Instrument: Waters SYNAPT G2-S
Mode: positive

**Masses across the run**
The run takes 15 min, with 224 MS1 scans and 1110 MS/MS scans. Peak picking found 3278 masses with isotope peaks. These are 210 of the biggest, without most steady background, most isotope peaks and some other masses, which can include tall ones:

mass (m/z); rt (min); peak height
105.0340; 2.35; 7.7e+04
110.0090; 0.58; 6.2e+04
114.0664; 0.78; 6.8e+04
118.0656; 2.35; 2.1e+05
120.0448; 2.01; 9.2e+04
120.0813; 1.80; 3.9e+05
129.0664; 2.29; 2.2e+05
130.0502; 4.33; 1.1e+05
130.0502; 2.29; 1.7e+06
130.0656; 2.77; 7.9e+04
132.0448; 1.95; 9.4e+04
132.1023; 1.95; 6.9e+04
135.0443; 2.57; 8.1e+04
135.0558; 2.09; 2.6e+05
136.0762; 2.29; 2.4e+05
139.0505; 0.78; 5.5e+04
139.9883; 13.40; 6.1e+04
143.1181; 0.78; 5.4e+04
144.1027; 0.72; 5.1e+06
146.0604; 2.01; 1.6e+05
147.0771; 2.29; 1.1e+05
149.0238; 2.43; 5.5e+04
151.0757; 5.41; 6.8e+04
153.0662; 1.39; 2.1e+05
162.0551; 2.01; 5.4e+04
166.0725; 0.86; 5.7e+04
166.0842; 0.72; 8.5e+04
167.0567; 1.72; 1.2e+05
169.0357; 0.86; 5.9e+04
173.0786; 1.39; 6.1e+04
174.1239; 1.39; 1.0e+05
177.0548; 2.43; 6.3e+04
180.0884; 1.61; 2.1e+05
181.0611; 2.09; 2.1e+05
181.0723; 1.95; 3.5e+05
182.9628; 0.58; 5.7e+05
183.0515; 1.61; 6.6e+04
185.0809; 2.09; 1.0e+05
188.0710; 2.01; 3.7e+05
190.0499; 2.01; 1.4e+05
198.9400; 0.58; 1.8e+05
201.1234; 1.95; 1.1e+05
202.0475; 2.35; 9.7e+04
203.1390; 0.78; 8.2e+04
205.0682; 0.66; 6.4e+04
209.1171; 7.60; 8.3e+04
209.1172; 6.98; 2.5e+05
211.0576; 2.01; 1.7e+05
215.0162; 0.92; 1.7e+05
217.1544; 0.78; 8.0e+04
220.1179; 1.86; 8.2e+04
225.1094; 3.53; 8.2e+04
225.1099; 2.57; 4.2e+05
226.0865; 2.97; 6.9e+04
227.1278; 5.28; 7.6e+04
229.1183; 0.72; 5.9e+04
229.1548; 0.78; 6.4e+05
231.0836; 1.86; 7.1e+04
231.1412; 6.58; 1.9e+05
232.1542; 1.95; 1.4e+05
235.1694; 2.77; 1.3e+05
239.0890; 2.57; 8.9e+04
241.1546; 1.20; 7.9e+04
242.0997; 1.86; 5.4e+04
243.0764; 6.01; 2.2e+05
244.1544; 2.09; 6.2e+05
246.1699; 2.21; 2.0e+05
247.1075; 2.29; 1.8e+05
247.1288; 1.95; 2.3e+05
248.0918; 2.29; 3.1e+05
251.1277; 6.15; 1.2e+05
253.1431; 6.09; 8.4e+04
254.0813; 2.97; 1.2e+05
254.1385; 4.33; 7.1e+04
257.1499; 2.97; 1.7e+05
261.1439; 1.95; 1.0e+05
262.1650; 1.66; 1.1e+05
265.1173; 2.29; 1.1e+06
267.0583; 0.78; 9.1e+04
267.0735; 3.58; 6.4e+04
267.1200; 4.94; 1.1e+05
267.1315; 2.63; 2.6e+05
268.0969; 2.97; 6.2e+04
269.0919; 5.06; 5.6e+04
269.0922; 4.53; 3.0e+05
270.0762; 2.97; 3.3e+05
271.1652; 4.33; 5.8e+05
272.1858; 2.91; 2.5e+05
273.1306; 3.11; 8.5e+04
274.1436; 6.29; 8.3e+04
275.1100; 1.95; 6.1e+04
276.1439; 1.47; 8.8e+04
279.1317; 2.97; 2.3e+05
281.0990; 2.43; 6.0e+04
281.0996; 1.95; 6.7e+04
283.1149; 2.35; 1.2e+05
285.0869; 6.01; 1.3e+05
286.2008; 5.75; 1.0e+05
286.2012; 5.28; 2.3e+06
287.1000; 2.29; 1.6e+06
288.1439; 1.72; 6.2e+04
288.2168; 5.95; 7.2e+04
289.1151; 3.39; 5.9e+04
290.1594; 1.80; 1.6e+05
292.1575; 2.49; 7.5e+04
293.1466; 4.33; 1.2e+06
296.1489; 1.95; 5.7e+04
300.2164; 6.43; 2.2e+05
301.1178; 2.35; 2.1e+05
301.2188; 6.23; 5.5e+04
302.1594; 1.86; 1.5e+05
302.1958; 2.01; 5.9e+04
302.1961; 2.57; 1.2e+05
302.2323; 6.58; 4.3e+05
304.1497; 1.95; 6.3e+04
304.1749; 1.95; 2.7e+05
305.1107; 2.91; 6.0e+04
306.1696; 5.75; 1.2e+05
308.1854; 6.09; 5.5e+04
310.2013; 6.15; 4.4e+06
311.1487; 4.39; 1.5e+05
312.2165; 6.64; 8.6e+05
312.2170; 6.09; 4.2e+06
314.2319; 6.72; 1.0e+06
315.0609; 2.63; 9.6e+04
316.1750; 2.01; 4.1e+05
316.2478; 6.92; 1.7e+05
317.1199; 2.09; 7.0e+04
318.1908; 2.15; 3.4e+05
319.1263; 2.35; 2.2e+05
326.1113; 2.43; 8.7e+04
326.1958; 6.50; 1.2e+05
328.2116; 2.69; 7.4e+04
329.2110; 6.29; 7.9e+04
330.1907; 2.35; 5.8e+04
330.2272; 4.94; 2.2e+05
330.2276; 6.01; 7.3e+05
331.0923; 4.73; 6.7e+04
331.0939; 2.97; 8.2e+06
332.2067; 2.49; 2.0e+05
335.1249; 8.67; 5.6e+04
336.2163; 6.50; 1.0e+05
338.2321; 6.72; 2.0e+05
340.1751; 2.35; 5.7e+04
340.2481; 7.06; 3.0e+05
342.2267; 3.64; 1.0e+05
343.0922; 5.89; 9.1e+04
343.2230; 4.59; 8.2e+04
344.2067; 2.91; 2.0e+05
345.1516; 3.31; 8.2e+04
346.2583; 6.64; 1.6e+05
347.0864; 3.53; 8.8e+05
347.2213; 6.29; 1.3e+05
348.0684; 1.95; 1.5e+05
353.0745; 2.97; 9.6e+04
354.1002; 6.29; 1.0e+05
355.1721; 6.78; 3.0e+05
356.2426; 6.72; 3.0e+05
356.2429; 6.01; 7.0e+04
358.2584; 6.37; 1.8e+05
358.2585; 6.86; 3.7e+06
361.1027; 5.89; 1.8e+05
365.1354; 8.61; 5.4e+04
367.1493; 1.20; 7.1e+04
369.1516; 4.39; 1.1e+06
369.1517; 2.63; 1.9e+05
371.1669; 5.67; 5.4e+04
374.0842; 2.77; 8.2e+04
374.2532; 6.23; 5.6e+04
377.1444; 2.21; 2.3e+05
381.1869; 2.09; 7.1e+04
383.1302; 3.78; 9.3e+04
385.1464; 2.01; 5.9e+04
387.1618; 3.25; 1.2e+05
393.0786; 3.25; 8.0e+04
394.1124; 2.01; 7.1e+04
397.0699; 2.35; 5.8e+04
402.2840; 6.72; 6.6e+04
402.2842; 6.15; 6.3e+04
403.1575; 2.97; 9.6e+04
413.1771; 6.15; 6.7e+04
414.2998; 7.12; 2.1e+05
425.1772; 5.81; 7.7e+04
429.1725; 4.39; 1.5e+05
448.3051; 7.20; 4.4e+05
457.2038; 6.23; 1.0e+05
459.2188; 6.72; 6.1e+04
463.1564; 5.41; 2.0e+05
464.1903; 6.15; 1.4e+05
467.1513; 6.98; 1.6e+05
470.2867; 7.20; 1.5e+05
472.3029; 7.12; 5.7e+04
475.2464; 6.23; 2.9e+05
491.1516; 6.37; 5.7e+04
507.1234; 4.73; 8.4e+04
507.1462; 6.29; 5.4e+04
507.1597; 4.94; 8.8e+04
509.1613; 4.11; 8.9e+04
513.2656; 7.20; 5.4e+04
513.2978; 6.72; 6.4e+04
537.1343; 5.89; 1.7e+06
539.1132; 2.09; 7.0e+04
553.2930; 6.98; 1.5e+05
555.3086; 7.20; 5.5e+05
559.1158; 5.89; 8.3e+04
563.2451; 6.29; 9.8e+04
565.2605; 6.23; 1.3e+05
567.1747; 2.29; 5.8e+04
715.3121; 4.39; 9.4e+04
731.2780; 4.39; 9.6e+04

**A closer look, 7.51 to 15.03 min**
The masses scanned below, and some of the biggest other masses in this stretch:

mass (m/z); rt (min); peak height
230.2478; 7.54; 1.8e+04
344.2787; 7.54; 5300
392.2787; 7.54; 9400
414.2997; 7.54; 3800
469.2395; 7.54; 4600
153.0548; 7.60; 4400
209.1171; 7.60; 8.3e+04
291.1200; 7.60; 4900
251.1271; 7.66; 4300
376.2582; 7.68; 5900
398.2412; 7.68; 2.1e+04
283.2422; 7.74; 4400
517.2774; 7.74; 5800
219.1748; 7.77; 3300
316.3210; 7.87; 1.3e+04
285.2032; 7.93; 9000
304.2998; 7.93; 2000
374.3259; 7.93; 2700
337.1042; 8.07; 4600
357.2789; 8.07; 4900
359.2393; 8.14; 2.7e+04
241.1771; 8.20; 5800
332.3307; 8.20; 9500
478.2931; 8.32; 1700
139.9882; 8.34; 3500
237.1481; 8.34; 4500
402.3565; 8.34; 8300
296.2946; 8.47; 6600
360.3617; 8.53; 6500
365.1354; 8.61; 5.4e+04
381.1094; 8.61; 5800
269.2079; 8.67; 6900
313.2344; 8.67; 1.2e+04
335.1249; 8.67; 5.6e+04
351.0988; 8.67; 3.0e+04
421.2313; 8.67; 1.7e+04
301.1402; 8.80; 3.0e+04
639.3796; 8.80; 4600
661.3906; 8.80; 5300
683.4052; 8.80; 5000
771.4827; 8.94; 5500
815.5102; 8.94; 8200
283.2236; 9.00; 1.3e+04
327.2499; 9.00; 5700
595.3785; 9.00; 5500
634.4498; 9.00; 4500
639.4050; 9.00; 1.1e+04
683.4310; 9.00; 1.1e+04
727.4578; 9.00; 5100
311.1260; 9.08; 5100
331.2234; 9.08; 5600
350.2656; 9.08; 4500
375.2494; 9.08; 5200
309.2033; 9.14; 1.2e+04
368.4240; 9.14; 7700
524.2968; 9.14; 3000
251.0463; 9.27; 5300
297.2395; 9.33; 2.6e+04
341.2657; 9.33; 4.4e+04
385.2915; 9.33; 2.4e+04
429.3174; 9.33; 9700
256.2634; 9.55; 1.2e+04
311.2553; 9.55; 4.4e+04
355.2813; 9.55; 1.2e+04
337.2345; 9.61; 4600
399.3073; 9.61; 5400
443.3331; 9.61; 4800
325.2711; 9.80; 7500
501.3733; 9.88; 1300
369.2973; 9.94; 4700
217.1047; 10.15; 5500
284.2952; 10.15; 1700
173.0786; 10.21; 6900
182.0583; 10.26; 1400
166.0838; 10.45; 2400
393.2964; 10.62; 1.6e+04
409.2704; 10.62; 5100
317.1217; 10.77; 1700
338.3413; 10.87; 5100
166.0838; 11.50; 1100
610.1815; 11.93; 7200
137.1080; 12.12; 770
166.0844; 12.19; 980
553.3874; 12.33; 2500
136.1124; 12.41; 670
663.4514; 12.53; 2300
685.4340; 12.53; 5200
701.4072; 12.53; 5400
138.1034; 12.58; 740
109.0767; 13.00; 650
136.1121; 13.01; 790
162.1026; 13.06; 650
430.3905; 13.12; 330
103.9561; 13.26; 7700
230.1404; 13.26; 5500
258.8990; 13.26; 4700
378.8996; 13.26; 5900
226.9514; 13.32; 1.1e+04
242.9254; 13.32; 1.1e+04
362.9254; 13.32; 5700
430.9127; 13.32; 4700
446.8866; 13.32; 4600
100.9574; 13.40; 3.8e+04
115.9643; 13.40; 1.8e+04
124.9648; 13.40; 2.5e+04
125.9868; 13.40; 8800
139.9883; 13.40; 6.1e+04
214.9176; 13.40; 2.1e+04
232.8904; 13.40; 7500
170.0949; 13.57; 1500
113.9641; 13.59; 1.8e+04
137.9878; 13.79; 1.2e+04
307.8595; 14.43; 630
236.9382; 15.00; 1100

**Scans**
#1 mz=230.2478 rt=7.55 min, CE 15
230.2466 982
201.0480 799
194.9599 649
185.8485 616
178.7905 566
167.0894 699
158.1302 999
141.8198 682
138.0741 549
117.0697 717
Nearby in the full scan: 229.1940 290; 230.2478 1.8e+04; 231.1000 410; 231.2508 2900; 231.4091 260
Ion formula probably C14H32NO+. Much of the strong signal is not assigned to this ion.

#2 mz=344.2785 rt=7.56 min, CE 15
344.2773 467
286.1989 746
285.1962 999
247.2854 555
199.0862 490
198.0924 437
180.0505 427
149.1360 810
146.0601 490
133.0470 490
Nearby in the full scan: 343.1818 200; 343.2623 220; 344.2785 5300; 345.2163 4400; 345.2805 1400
Ion formula probably C19H38NO4+. This scan alone may not settle the call. Much of the strong signal is not assigned to this ion.

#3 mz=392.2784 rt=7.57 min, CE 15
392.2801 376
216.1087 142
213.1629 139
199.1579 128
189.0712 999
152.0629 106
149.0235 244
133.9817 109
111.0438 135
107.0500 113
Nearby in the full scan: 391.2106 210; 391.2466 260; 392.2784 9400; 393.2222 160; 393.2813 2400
Ion formula probably C23H38NO4+. This scan alone may not settle the call.
Peak formulas, by exact mass:
107.0500 = C7H7O+
111.0438 = C6H7O2+
149.0235 = C8H5O3+
189.0712 = C15H9+
213.1629 = C16H21+
392.2801 = C23H38NO4+ (precursor)

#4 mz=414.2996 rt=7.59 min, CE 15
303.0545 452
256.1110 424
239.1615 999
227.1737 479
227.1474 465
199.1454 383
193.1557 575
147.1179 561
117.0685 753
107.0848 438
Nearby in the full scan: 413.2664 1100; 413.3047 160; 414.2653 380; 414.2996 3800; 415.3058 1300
Ion formula probably C26H40NO3+. This scan alone may not settle the call. Much of the strong signal is not assigned to this ion.

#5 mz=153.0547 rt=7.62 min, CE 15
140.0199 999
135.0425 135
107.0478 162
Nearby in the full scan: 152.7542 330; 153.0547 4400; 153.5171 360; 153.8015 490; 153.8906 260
Ion formula probably C8H9O3+. Possibly formed in the source. Much of the strong signal is not assigned to this ion.

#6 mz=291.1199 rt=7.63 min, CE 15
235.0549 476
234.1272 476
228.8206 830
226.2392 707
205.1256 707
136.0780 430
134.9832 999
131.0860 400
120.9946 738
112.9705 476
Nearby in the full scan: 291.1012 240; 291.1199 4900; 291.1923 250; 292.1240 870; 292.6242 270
Small ions: 131.0860 C10H11+. Formula: undetermined. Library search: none.

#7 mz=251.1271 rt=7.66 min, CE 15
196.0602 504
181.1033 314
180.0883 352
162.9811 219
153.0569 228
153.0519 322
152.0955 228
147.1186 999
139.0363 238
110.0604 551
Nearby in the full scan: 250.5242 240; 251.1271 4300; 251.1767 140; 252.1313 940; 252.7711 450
Ion formula probably C14H19O4+. This scan alone may not settle the call. Much of the strong signal is not assigned to this ion.

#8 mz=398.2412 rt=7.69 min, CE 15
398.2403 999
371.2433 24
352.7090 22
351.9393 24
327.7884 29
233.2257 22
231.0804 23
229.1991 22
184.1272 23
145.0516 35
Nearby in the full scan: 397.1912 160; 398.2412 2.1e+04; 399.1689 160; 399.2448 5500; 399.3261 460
Ion formula probably C21H33N3NaO3+. This ion alone may not settle the call.

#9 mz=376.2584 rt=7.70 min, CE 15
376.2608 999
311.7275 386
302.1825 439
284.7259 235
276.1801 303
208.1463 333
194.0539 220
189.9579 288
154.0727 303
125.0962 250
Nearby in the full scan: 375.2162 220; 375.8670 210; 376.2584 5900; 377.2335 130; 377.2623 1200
The ion is C21H34N3O3+. This scan alone may not settle the call. Much of the strong signal is not assigned to this ion.

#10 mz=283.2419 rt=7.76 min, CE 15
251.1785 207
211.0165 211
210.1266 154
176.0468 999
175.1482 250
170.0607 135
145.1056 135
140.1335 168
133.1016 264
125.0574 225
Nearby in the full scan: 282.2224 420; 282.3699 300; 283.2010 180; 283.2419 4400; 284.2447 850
Small ions: 133.1016 C10H13+. Formula: undetermined. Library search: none.

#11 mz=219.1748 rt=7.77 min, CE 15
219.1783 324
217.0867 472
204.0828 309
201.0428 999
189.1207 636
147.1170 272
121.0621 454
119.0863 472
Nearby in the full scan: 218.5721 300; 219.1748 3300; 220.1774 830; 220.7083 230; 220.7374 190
Ion formula probably C15H23O+. This scan alone may not settle the call. Much of the strong signal is not assigned to this ion.

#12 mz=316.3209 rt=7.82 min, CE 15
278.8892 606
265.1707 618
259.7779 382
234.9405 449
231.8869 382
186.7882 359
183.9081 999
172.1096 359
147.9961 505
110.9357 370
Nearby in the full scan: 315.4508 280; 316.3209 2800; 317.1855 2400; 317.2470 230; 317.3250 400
Ion formula probably C19H42NO2+. This scan alone may not settle the call. Much of the strong signal is not assigned to this ion.

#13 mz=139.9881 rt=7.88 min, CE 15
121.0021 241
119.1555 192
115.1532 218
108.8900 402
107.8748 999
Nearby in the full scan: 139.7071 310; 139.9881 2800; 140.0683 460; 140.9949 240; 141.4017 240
Likely inorganic or metal-containing ion. This scan alone may not settle the call. The spectrum may be mixed.

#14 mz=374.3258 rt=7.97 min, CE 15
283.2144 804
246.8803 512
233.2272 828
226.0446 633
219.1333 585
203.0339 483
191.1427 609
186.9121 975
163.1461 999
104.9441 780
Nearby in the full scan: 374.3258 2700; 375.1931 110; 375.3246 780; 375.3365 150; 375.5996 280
Ion formula probably C21H44NO4+. This scan alone may not settle the call. Much of the strong signal is not assigned to this ion.

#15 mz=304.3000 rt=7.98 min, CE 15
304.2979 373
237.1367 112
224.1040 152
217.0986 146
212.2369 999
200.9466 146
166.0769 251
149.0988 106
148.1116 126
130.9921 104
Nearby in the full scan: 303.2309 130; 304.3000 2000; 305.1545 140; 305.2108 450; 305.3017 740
[M]+ of C21H38N; a weak lead is Benzododecinium, CCCCCCCCCCCC[N+](C)(C)Cc1ccccc1 or something close to it. Likely class: Benzene and substituted derivatives.
Peak formulas, by exact mass:
148.1116 = C10H14N+
212.2369 = C14H30N+ (C7H8 lost)
304.2979 = C21H38N+ (precursor)
Structure candidates for C21H38N [M]+, most likely first:
Benzododecinium, CCCCCCCCCCCC[N+](C)(C)Cc1ccccc1 0.43
something else 0.57

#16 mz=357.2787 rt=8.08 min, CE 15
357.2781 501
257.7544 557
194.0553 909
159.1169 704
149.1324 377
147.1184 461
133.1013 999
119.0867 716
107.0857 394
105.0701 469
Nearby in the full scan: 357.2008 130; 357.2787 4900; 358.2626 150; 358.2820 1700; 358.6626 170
Ion formula probably C24H37O2+.
Peak formulas, by exact mass:
105.0701 = C8H9+
107.0857 = C8H11+
119.0867 = C9H11+
133.1013 = C10H13+
147.1184 = C11H15+
149.1324 = C11H17+
159.1169 = C12H15+
357.2781 = C24H37O2+ (precursor)

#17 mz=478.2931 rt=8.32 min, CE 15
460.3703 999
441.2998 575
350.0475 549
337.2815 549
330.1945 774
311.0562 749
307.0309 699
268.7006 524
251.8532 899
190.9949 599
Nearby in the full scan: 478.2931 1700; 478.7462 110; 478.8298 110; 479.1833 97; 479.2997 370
Ion formula probably C23H45NO7P+. This scan alone may not settle the call. Much of the strong signal is not assigned to this ion.

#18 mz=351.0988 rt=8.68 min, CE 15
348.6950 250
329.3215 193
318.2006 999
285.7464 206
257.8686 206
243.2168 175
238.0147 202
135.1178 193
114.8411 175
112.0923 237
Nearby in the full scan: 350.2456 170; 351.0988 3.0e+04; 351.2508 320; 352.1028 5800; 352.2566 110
Small ions: 135.1178 C10H15+. Formula: undetermined. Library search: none.

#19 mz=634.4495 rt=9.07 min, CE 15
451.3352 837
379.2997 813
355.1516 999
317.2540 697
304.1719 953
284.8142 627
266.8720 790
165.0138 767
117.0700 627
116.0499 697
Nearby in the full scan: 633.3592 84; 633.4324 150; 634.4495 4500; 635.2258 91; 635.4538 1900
Ion formula probably C33H64NO10+. This scan alone may not settle the call. Much of the strong signal is not assigned to this ion.

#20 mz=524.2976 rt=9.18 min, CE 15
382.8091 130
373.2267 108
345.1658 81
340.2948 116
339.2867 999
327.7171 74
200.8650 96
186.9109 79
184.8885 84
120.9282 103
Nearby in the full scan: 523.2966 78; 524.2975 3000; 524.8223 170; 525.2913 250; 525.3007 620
Ion formula probably C24H47NO9P+. Likely class: Glycerophospholipids.
Peak formulas, by exact mass:
339.2867 = C21H39O3+
345.1658 = C13H30O8P+

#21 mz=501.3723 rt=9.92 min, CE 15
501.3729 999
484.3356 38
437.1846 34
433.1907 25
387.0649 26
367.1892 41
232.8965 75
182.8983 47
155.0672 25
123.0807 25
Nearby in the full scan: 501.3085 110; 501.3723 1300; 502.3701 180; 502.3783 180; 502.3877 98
Ion formula probably C26H54NaO7+. This ion alone may not settle the call.

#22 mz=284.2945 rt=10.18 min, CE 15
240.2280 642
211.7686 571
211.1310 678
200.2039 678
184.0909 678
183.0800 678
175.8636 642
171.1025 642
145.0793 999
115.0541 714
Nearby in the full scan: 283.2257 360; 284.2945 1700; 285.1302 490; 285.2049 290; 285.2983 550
Ion formula probably C18H38NO+. This scan alone may not settle the call. Much of the strong signal is not assigned to this ion. The spectrum may be mixed.

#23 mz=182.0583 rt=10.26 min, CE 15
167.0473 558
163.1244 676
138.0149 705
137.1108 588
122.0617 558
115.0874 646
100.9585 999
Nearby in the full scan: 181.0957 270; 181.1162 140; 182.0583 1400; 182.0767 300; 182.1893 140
Ion formula probably C7H13KNO2+. This ion alone may not settle the call. Much of the strong signal is not assigned to this ion. The spectrum may be mixed.

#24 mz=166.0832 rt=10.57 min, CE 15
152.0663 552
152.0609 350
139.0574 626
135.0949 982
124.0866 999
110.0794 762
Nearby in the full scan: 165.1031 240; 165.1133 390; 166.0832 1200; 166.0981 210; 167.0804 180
Ion formula probably C7H13NNaO2+. This ion alone may not settle the call. Much of the strong signal is not assigned to this ion. The spectrum may be mixed.

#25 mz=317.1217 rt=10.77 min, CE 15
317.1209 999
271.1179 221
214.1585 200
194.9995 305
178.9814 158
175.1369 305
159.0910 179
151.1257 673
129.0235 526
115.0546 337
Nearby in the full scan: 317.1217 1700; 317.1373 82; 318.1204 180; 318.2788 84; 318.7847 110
Precursor loses CH2O2 to 271.1179. Small ions: 115.0546 C9H7+. Formula: undetermined. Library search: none.

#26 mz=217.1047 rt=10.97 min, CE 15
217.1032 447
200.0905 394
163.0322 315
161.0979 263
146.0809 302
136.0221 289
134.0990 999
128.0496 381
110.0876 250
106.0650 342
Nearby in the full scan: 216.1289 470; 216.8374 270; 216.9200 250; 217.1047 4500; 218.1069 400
Small ions: 146.0809 C6H12NO3+, 106.0650 C7H8N+. Formula: undetermined. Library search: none.

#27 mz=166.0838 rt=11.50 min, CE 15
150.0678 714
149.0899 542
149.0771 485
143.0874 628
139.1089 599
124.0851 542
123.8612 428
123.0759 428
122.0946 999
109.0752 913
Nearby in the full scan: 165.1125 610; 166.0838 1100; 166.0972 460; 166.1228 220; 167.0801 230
Ion formula probably C7H13NNaO2+. This ion alone may not settle the call. Much of the strong signal is not assigned to this ion. The spectrum may be mixed.

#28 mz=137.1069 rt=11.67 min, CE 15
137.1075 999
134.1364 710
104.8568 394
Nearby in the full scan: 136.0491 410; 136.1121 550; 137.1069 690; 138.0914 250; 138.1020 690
The ion is C8H13N2+. This scan alone may not settle the call. The spectrum may be mixed.

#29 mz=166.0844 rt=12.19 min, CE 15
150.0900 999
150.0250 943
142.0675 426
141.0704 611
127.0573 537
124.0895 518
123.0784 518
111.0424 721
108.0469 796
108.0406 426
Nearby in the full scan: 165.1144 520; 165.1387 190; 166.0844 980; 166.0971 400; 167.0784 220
Ion formula probably C7H13NNaO2+. This ion alone may not settle the call. Much of the strong signal is not assigned to this ion. The spectrum may be mixed.

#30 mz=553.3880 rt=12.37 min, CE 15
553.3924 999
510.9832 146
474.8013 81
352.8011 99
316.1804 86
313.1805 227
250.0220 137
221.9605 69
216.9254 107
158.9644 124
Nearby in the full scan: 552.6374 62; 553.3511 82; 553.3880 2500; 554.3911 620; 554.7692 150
Ion formula probably C30H58NaO5S+. This scan alone may not settle the call.

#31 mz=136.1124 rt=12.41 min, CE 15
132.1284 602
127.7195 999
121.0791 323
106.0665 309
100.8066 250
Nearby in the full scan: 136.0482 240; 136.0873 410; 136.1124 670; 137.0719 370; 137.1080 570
Ion formula probably C9H14N+. Much of the strong signal is not assigned to this ion. The spectrum may be mixed.

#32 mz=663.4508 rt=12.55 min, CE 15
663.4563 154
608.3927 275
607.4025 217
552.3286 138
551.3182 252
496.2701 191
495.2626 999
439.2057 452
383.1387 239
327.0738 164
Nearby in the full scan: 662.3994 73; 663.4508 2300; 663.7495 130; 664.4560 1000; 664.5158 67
Ion formula probably C42H64O4P+. Likely class: Organic phosphoric acids and derivatives.
Peak formulas, by exact mass:
383.1387 = C22H24O4P+
439.2057 = C26H32O4P+
495.2626 = C30H40O4P+
663.4563 = C42H64O4P+ (precursor)
Structure candidates for C42H63O4P [M+H]+, most likely first:
Tris(2,4-di-tert-butylphenyl)phosphate, CC(C)(C)c1ccc(OP(=O)(Oc2ccc(C(C)(C)C)cc2C(C)(C)C)Oc2ccc(C(C)(C)C)cc2C(C)(C)C)c(C(C)(C)C)c1 0.14
tris(2,3-ditert-butylphenyl) phosphate, CC(C)(C)c1cccc(OP(=O)(Oc2cccc(C(C)(C)C)c2C(C)(C)C)Oc2cccc(C(C)(C)C)c2C(C)(C)C)c1C(C)(C)C 0.05
something else 0.81

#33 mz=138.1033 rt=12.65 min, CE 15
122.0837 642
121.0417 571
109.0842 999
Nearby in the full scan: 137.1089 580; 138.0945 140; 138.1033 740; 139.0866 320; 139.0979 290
Ion formula probably C7H12N3+. Much of the strong signal is not assigned to this ion. The spectrum may be mixed.

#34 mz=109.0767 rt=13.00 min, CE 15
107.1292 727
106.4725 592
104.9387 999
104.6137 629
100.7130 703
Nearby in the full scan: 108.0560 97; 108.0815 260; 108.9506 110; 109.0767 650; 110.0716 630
Ion formula probably C6H9N2+. Possibly formed in the source. Much of the strong signal is not assigned to this ion. The spectrum may be mixed.

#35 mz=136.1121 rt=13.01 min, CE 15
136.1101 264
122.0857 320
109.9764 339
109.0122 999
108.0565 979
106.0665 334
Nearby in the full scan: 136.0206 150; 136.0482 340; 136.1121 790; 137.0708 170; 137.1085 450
Ion formula probably C9H14N+. Much of the strong signal is not assigned to this ion. The spectrum may be mixed.

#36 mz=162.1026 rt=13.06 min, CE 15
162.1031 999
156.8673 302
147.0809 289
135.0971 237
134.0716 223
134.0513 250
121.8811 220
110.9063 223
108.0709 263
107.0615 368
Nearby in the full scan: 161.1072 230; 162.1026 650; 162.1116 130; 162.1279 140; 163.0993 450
Ion formula probably C9H12N3+. This scan alone may not settle the call. The spectrum may be mixed.

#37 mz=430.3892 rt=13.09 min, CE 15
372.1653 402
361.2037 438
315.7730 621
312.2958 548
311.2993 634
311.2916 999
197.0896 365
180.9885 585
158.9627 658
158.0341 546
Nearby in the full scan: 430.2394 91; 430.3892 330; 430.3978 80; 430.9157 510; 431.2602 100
Ion formula probably C25H52NO4+. Much of the strong signal is not assigned to this ion. The spectrum may be mixed.

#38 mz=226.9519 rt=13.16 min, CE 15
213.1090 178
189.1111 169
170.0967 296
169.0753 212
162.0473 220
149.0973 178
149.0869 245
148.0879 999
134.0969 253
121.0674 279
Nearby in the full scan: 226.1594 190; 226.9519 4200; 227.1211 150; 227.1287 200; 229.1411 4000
Formula: undetermined. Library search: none.

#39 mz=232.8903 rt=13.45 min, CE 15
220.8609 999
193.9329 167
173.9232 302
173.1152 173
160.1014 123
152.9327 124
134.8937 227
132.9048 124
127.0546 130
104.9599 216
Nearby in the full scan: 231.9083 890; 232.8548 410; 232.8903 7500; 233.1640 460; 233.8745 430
Precursor loses SO3 to 152.9327. Formula: undetermined. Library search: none.

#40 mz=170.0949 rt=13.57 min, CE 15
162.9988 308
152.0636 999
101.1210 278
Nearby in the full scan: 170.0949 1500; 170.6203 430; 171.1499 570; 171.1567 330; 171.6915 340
Ion formula probably C12H12N+. The spectrum may be mixed.

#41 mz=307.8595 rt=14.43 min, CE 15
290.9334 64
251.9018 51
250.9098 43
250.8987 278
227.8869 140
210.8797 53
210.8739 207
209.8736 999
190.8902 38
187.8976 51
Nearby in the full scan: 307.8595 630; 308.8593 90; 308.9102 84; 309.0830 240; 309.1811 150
Likely inorganic or metal-containing ion.

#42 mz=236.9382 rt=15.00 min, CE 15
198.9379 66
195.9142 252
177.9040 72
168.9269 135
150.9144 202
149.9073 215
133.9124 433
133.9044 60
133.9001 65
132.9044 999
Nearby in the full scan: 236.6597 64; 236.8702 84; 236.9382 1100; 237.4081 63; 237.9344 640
Likely inorganic or metal-containing ion.

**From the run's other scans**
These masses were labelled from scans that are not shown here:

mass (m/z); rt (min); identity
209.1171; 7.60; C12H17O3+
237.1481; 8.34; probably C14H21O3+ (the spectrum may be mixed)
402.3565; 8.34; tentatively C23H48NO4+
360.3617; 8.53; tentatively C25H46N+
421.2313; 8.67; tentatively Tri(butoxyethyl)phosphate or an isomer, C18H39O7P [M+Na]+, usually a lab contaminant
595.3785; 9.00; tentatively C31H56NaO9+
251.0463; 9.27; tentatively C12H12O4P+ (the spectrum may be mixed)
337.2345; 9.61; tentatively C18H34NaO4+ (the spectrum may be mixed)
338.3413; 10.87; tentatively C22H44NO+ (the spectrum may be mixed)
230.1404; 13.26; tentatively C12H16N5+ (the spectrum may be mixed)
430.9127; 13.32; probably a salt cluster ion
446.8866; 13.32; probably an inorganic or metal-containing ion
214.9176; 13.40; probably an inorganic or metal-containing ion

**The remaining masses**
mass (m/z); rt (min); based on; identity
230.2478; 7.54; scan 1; tentatively C14H32NO+ (the spectrum may be mixed)
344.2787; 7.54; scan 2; tentatively C19H38NO4+ (the spectrum may be mixed)
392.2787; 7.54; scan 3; tentatively C23H38NO4+
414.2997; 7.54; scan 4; tentatively C26H40NO3+ (the spectrum may be mixed)
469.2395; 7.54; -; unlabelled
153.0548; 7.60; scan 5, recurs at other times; tentatively C8H9O3+ (the spectrum may be mixed) (perhaps background, or a peak's tail)
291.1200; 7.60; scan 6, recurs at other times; unlabelled (perhaps background, or a peak's tail)
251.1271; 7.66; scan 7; tentatively C14H19O4+ (the spectrum may be mixed)
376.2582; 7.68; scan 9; probably C21H34N3O3+ (the spectrum may be mixed)
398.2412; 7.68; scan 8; tentatively C21H33N3NaO3+
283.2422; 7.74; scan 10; unlabelled
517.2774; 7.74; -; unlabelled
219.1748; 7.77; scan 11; tentatively C15H23O+ (the spectrum may be mixed)
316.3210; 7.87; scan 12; tentatively C19H42NO2+ (the spectrum may be mixed)
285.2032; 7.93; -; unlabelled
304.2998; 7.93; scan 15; tentatively Benzododecinium or an isomer, C21H38N [M]+, usually a lab contaminant
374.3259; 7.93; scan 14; tentatively C21H44NO4+ (the spectrum may be mixed)
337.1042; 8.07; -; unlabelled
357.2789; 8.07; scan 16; tentatively C24H37O2+
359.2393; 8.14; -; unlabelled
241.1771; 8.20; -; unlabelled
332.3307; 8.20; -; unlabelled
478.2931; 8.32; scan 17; tentatively C23H45NO7P+ (the spectrum may be mixed)
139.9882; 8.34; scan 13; probably an inorganic or metal-containing ion
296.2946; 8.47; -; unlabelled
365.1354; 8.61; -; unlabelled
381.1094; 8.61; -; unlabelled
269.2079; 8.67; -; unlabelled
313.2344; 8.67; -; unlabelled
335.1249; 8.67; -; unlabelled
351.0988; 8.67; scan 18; unlabelled
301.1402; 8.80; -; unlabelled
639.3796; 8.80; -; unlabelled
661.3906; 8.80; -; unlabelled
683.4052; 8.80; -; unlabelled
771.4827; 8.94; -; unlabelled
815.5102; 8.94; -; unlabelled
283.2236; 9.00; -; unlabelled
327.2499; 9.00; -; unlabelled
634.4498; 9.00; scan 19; tentatively C33H64NO10+ (the spectrum may be mixed)
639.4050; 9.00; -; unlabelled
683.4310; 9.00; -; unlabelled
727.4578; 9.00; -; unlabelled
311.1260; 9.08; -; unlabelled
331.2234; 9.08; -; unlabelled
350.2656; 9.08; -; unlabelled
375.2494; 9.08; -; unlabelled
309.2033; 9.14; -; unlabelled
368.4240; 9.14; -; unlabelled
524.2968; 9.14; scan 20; tentatively C24H47NO9P+
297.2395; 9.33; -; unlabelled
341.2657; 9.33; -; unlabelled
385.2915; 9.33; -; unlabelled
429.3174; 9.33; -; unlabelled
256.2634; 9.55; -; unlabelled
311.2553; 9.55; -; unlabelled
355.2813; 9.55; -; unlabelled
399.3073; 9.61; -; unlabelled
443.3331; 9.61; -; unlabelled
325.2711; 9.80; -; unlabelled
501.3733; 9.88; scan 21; tentatively C26H54NaO7+
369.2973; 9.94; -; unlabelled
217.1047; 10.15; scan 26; unlabelled
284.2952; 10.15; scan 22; tentatively C18H38NO+ (the spectrum may be mixed)
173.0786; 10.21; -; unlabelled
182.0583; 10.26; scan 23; tentatively C7H13KNO2+ (the spectrum may be mixed)
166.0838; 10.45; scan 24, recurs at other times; tentatively C7H13NNaO2+ (the spectrum may be mixed) (perhaps background, or a peak's tail)
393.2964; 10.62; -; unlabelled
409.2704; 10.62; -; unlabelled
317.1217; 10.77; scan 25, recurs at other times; unlabelled (perhaps background, or a peak's tail)
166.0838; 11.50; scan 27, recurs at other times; tentatively C7H13NNaO2+ (the spectrum may be mixed) (perhaps background, or a peak's tail)
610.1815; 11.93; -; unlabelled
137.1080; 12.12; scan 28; probably C8H13N2+ (the spectrum may be mixed)
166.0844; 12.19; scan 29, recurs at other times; tentatively C7H13NNaO2+ (the spectrum may be mixed) (perhaps background, or a peak's tail)
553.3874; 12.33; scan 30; tentatively C30H58NaO5S+
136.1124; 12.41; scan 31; tentatively C9H14N+ (the spectrum may be mixed)
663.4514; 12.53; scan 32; tentatively C42H64O4P+, which with 685.4340 and 701.4072 fits [M+H]+ of C42H63O4P
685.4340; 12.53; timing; probably [M+Na]+ of the molecule that gives 663.4514 (tentatively C42H63O4P)
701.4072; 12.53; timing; probably [M+K]+ of the molecule that gives 663.4514 (tentatively C42H63O4P)
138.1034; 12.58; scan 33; tentatively C7H12N3+ (the spectrum may be mixed)
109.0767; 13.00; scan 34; tentatively C6H9N2+ (the spectrum may be mixed)
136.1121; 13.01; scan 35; tentatively C9H14N+ (the spectrum may be mixed)
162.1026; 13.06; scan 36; tentatively C9H12N3+ (the spectrum may be mixed)
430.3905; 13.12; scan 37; tentatively C25H52NO4+ (the spectrum may be mixed)
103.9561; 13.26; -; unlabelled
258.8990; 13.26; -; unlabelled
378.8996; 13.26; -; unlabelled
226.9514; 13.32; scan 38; unlabelled
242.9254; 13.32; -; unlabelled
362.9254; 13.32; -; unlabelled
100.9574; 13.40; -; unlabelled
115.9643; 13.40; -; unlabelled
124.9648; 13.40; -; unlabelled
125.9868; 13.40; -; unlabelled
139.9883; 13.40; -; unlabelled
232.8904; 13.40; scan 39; unlabelled
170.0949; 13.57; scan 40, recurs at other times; tentatively C12H12N+ (the spectrum may be mixed) (perhaps background, or a peak's tail)
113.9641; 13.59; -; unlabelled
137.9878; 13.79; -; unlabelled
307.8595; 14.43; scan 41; probably an inorganic or metal-containing ion
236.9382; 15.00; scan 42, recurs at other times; probably an inorganic or metal-containing ion (perhaps background, or a peak's tail)

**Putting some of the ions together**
- At 12.53 min, 3 masses probably come from one molecule, C42H63O4P: 663.4514 [M+H]+, 685.4340 [M+Na]+ and 701.4072 [M+K]+.